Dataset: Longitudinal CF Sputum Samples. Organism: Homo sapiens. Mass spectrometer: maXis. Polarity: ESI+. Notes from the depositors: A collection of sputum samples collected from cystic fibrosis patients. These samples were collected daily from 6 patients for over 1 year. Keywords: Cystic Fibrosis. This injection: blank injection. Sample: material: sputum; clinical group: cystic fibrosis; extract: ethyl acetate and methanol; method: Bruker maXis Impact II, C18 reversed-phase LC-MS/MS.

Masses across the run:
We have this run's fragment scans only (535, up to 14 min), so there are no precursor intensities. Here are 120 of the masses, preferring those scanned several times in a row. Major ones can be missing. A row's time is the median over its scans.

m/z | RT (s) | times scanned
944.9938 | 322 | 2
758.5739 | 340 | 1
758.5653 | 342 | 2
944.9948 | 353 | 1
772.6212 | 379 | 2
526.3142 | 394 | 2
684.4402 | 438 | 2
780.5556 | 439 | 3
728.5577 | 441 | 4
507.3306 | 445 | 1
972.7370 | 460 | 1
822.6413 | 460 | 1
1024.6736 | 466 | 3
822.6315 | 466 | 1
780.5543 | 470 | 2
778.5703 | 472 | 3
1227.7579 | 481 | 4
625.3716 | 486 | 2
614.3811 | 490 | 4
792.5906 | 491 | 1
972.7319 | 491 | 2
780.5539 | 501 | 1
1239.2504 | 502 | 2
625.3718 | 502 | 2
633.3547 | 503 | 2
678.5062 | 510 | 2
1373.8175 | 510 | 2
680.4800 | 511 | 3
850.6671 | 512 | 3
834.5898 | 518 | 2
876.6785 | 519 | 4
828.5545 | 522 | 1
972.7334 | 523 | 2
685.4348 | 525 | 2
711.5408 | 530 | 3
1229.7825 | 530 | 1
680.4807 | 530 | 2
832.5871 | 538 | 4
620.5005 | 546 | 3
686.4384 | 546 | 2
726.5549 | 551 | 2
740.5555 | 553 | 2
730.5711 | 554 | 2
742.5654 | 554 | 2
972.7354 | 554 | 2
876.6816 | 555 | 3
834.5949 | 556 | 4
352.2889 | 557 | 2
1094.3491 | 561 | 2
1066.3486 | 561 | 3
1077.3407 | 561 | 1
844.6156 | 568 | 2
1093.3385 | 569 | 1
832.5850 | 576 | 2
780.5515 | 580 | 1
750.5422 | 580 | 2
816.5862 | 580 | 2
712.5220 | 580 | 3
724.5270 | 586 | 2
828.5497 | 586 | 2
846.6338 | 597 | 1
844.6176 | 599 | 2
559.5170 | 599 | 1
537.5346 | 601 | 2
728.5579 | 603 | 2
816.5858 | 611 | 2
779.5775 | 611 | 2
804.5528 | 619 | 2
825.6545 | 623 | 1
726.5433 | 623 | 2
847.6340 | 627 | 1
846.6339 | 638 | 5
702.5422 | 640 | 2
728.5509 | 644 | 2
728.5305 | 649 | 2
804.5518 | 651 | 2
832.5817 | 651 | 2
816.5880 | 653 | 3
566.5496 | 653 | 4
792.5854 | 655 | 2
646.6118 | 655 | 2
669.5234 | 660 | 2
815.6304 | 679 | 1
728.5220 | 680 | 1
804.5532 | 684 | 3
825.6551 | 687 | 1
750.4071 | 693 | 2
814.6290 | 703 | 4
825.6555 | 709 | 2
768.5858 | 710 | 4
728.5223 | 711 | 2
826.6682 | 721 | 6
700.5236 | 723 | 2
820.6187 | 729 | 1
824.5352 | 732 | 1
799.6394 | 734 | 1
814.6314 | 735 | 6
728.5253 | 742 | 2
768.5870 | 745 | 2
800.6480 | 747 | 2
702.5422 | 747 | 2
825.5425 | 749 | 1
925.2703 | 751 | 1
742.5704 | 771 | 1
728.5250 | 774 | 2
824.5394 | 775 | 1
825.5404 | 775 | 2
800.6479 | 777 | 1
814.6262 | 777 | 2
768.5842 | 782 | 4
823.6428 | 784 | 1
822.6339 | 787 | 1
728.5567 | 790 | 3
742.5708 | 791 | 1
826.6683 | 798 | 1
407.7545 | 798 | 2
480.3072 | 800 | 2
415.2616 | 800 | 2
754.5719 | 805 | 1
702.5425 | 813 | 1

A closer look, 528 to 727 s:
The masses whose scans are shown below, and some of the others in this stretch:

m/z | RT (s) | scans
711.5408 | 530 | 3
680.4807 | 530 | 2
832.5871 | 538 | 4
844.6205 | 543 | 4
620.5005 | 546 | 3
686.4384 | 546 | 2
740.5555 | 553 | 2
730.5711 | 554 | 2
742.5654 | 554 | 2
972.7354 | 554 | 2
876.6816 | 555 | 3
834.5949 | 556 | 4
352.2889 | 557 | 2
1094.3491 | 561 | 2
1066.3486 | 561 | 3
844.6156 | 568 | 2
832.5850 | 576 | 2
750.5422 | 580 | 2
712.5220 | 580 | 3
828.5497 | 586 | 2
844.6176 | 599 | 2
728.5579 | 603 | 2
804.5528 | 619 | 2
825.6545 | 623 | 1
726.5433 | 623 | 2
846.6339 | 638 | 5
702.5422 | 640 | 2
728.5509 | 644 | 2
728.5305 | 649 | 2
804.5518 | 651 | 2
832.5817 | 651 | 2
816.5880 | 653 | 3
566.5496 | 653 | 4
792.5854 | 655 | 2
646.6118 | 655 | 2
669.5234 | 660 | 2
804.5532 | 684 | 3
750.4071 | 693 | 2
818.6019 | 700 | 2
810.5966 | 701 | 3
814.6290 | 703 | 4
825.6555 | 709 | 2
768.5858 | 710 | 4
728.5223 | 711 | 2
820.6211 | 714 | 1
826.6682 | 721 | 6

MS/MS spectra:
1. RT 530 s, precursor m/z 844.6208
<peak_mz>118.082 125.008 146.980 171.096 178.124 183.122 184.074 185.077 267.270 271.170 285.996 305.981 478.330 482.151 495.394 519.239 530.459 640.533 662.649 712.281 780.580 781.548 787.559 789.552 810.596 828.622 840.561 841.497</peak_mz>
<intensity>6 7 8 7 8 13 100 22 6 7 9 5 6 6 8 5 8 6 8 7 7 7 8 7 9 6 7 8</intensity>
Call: Best ion formula, uncertain: C50H87NO7P+. Another ion of the same compound would help confirm this. Confidence 0.67.
Peaks:
- 787.559 C47H80O7P+ (C3H7N lost)
- 781.548 C48H78O6P+
- 495.394 C30H56O3P+
- 271.170 C18H23O2+

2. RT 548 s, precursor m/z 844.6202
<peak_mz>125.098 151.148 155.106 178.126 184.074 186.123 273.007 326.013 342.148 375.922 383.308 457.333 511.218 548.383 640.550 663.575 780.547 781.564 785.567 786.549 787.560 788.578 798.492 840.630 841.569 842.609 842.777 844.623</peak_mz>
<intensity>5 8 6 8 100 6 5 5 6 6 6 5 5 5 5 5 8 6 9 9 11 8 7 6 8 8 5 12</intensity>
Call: Ion formula C48H88NNaO7P+; adduct and structure open. Confidence 0.91. Class: Glycerophospholipids. Another ion of the same compound would help confirm this.
Peaks:
- 844.623 precursor
- 787.560 C45H81NaO7P+ (C3H7N lost)
- 155.106 C9H15O2+
- 151.148 C11H19+

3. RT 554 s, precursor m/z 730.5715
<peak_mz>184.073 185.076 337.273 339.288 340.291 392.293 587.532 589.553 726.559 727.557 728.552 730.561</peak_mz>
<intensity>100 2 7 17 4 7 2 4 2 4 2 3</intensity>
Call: Ion formula C41H81NO7P+; adduct and structure open. Confidence 0.91. Class: Glycerophospholipids.
Peaks:
- 339.288 C21H39O3+
- 337.273 C21H37O3+

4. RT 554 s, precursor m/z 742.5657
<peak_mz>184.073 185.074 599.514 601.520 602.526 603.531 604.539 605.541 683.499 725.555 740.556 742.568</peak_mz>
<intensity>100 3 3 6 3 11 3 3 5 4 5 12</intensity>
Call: Ion C42H81NO7P+, likely [M+H]+ of C42H80NO7P; structure open. Confidence 0.92. Class: Glycerophospholipids.
Peaks:
- 742.568 precursor
- 683.499 C39H72O7P+ (C3H9N lost)
- 603.531 C39H71O4+ (C3H10NO3P lost)
- 601.520 C39H69O4+

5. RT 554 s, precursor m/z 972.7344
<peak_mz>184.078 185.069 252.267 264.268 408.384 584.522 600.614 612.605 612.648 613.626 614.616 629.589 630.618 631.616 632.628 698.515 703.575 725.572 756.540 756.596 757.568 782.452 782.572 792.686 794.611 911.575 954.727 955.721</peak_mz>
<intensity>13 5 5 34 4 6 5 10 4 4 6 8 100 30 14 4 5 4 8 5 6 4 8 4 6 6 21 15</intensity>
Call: Ion C54H102NO13+, likely [M+H]+ of C54H101NO13; structure open. Confidence 0.94. Class: Sphingolipids.
Peaks:
- 954.727 C54H100NO12+ (H2O lost)
- 794.611 C46H84NO9+ (C8H18O4 lost)
- 782.572 C44H80NO10+ (C10H22O3 lost)
- 757.568 C39H81O13+
- 756.596 C43H82NO9+
- 756.540 C38H78NO13+
- 725.572 C39H81O11+
- 703.575 C40H79O9+
- 698.515 C39H72NO9+
- 632.628 C42H82NO2+
- 630.618 C42H80NO2+
- 629.589 C42H77O3+
- 613.626 C43H81O+
- 612.648 C43H82N+
- 612.605 C42H78NO+
- 584.522 C35H70NO5+
- 408.384 C26H50NO2+
- 264.268 C18H34N+
- 252.267 C17H34N+

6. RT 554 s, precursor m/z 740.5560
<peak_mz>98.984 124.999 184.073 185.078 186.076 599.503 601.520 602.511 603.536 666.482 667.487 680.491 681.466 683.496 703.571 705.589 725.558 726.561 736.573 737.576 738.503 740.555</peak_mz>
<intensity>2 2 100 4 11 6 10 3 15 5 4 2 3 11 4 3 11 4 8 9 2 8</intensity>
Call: ether phosphatidylcholine; PC O-34:4; C42H78NO7P; [M+H]+.
Peaks:
- 740.555 precursor
- 683.496 C39H72O7P+ (C3H7N lost)
- 666.482 C38H69NO6P+ (C4H10O lost)
- 603.536 C39H71O4+ (C3H8NO3P lost)
- 601.520 C39H69O4+ (C3H10NO3P lost)
- 599.503 C39H67O4+

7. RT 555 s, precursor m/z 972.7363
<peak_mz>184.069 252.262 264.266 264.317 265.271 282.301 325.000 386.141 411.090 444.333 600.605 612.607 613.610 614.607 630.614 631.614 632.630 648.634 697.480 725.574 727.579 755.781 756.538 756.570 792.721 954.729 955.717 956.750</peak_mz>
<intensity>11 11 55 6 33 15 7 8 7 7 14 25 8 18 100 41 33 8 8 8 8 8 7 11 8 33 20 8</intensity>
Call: Ion C54H102NO13+, likely [M+H]+ of C54H101NO13; structure open. Confidence 0.93. Class: Sphingolipids.
Peaks:
- 954.729 C54H100NO12+ (H2O lost)
- 792.721 C53H94NO3+
- 725.574 C39H81O11+
- 697.480 C39H69O10+
- 632.630 C42H82NO2+
- 630.614 C42H80NO2+
- 614.607 C38H80NO4+
- 612.607 C42H78NO+
- 600.605 C41H78NO+
- 444.333 C24H46NO6+
- 264.266 C18H34N+

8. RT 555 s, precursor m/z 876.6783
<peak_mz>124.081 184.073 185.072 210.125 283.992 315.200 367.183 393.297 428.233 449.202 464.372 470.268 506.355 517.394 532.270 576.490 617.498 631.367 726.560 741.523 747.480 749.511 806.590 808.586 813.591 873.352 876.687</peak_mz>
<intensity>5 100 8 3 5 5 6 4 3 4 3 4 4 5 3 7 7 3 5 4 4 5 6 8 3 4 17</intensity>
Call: Level 3: PC O-44:6 | C52H94NO7P | [M+H]+.
Peaks:
- 876.687 precursor
- 506.355 C26H53NO6P+
- 393.297 C24H41O4+

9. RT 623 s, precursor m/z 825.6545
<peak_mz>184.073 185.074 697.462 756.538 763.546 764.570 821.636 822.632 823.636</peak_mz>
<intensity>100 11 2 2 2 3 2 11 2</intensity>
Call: Probably PC O-40:4, C48H90NO7P, as [M+H]+. The selected precursor is its M+1 isotope peak. Confidence 0.78.

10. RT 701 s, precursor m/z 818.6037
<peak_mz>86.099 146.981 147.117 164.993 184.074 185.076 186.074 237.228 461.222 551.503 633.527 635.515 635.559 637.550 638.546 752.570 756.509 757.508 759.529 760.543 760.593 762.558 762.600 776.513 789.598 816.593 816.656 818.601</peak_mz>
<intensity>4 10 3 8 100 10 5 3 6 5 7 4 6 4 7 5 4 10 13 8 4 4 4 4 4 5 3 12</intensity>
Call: Ion C48H85NO7P+, likely [M+H]+ of C48H84NO7P; structure open. Confidence 0.81. Class: Glycerophospholipids.
Peaks:
- 818.601 precursor
- 759.529 C45H76O7P+ (C3H9N lost)
- 752.570 C47H79NO4P+
- 633.527 C43H69O3+
- 551.503 C35H67O4+
- 164.993 C4H6O5P+

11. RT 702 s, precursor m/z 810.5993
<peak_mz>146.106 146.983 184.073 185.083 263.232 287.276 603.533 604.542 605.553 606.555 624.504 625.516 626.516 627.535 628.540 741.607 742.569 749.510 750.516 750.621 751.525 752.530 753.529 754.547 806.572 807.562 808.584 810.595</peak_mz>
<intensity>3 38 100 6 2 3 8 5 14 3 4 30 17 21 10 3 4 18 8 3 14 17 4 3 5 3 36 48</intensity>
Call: Probably PC 38:4, C46H84NO8P, as [M+H]+. Confidence 0.76.
Peaks:
- 810.595 precursor
- 751.525 C43H76O8P+ (C3H9N lost)
- 627.535 C41H71O4+ (C5H14NO4P lost)
- 605.553 C39H73O4+
- 604.542 C35H75NO4P+
- 603.533 C39H71O4+

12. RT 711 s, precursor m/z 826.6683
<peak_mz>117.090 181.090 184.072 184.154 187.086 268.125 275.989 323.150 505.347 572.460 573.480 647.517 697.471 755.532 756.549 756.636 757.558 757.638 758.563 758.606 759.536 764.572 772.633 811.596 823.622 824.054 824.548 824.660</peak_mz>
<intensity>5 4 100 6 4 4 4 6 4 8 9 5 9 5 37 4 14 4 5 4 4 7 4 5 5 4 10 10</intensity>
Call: Tentatively the lipid PC O-40:3 (C48H92NO7P, [M+H]+). Confidence 0.62.
Peaks:
- 772.633 C48H87NO4P+ (3 H2O lost)
- 758.606 C43H85NO7P+ (C5H8 lost)
- 117.090 C6H13O2+

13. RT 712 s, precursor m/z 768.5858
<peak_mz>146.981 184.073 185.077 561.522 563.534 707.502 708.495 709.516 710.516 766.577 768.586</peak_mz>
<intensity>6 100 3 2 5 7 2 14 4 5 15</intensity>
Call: Best ion formula, uncertain: C42H84NNaO7P+. Confidence 0.70. Class: Glycerophospholipids. A better scan would help confirm this.
Peaks:
- 768.586 precursor
- 709.516 C39H75NaO7P+ (C3H9N lost)

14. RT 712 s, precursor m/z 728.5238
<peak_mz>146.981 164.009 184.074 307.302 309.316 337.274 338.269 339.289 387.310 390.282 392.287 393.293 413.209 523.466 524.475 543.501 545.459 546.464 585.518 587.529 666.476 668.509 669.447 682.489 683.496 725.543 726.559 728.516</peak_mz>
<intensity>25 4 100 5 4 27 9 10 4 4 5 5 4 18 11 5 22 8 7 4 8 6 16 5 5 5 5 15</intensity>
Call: Ion C40H75NO8P+, likely [M+H]+ of C40H74NO8P; structure open. Confidence 0.87. Class: Glycerophospholipids.
Peaks:
- 728.516 precursor
- 683.496 C39H72O7P+ (CH3NO lost)
- 669.447 C37H66O8P+ (C3H9N lost)
- 413.209 C21H34O6P+
- 339.289 C21H39O3+
- 338.269 C20H36NO3+
- 337.274 C21H37O3+
- 309.316 C21H41O+
- 164.009 C4H7NO4P+

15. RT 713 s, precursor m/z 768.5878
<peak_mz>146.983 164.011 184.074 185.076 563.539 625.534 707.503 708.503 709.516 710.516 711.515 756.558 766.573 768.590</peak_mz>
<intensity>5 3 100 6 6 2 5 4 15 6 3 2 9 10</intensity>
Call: Best ion formula, uncertain: C42H84NNaO7P+. Confidence 0.70. Class: Glycerophospholipids. A better scan would help confirm this.
Peaks:
- 768.590 precursor
- 709.516 C39H75NaO7P+ (C3H9N lost)

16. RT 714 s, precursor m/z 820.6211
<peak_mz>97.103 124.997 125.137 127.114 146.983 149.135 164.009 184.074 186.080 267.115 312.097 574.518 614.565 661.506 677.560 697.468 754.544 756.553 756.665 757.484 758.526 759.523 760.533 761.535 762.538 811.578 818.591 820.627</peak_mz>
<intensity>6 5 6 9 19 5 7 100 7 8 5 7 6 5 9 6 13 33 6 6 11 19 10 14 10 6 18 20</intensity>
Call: Probably PC O-40:6, C48H86NO7P, as [M+H]+. Confidence 0.74.
Peaks:
- 820.627 precursor
- 762.538 C44H77NO7P+ (C4H10 lost)
- 677.560 C42H78O4P+ (C6H9NO3 lost)
- 574.518 C37H68NO3+
- 312.097 C14H19NO5P+
- 164.009 C4H7NO4P+

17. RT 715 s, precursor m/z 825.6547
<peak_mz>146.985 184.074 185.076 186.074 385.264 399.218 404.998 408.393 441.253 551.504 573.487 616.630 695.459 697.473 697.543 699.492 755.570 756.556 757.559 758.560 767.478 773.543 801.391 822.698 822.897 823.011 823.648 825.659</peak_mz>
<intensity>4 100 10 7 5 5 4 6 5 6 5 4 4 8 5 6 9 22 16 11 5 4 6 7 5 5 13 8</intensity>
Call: Tentatively the lipid PC O-40:4 (C48H90NO7P, [M+H]+). The selected precursor is its M+1 isotope peak. Confidence 0.63.

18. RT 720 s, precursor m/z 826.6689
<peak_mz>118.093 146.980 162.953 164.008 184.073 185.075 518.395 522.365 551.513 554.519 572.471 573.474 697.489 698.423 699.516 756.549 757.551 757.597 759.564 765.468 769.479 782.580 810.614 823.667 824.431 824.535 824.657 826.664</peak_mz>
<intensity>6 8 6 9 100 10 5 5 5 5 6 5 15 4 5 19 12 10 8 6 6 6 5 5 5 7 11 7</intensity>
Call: Tentatively the lipid PC O-40:3 (C48H92NO7P, [M+H]+). Confidence 0.64.
Peaks:
- 518.395 C28H57NO5P+

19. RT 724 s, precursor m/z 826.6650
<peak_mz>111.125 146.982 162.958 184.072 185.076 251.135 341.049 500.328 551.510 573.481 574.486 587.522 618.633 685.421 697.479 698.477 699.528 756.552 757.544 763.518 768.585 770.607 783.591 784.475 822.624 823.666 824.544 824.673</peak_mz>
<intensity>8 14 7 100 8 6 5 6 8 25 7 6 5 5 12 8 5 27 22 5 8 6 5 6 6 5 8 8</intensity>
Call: Tentatively the lipid PC O-40:3 (C48H92NO7P, [M+H]+). Confidence 0.57.
Peaks:
- 770.607 C44H85NO7P+ (C4H8 lost)
- 768.585 C44H83NO7P+ (C4H10 lost)
- 699.528 C40H76O7P+ (C8H17N lost)
- 573.481 C37H65O4+

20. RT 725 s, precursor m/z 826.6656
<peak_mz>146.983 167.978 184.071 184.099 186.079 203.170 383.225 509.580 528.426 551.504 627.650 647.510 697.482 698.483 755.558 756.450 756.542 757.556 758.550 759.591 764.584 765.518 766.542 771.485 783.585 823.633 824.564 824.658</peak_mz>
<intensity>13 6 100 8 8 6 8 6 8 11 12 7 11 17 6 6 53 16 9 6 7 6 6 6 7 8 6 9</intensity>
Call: Tentatively the lipid PC O-40:3 (C48H92NO7P, [M+H]+). Confidence 0.57.
Peaks:
- 551.504 C35H67O4+

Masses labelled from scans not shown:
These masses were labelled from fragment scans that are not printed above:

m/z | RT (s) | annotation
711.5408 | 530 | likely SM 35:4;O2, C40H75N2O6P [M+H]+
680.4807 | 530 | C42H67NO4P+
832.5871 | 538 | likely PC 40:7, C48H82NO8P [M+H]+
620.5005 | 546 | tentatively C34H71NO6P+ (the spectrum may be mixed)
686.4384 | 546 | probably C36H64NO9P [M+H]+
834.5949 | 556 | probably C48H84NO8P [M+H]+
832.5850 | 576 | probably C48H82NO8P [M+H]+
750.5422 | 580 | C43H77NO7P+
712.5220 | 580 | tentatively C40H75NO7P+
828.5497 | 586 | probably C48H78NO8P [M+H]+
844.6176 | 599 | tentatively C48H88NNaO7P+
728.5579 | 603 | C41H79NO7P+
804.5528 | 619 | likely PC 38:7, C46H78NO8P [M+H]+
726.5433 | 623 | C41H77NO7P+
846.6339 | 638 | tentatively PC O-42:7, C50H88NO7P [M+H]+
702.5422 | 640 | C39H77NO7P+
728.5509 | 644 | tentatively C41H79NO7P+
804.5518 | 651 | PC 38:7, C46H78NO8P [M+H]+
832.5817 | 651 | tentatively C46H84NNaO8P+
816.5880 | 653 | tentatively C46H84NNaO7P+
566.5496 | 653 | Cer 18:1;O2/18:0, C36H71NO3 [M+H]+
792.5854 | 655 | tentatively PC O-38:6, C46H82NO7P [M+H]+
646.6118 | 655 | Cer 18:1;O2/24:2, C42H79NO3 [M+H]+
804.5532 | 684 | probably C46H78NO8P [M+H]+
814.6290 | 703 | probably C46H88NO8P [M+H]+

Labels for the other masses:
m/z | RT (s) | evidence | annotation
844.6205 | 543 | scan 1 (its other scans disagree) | tentatively C50H87NO7P+
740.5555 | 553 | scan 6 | PC O-34:4, C42H78NO7P [M+H]+
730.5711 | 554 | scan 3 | C41H81NO7P+
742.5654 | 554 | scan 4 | probably C42H80NO7P [M+H]+
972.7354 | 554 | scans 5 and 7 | probably C54H101NO13 [M+H]+
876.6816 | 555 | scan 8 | PC O-44:6, C52H94NO7P [M+H]+
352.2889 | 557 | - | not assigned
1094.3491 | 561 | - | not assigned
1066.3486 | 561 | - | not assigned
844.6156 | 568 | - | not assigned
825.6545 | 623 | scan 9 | perhaps an isotope peak of C48H91NO7P+
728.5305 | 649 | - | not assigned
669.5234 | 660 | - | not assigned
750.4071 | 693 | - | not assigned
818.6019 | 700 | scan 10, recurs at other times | probably C48H84NO7P [M+H]+ (perhaps background, or a peak's tail)
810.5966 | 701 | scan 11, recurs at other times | likely PC 38:4, C46H84NO8P [M+H]+ (perhaps background, or a peak's tail)
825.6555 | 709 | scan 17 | perhaps an isotope peak of C48H91NO7P+
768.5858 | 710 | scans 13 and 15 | tentatively C42H84NNaO7P+
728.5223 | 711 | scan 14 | probably C40H74NO8P [M+H]+
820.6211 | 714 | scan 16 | likely PC O-40:6, C48H86NO7P [M+H]+
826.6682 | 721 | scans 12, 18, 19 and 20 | tentatively PC O-40:3, C48H92NO7P [M+H]+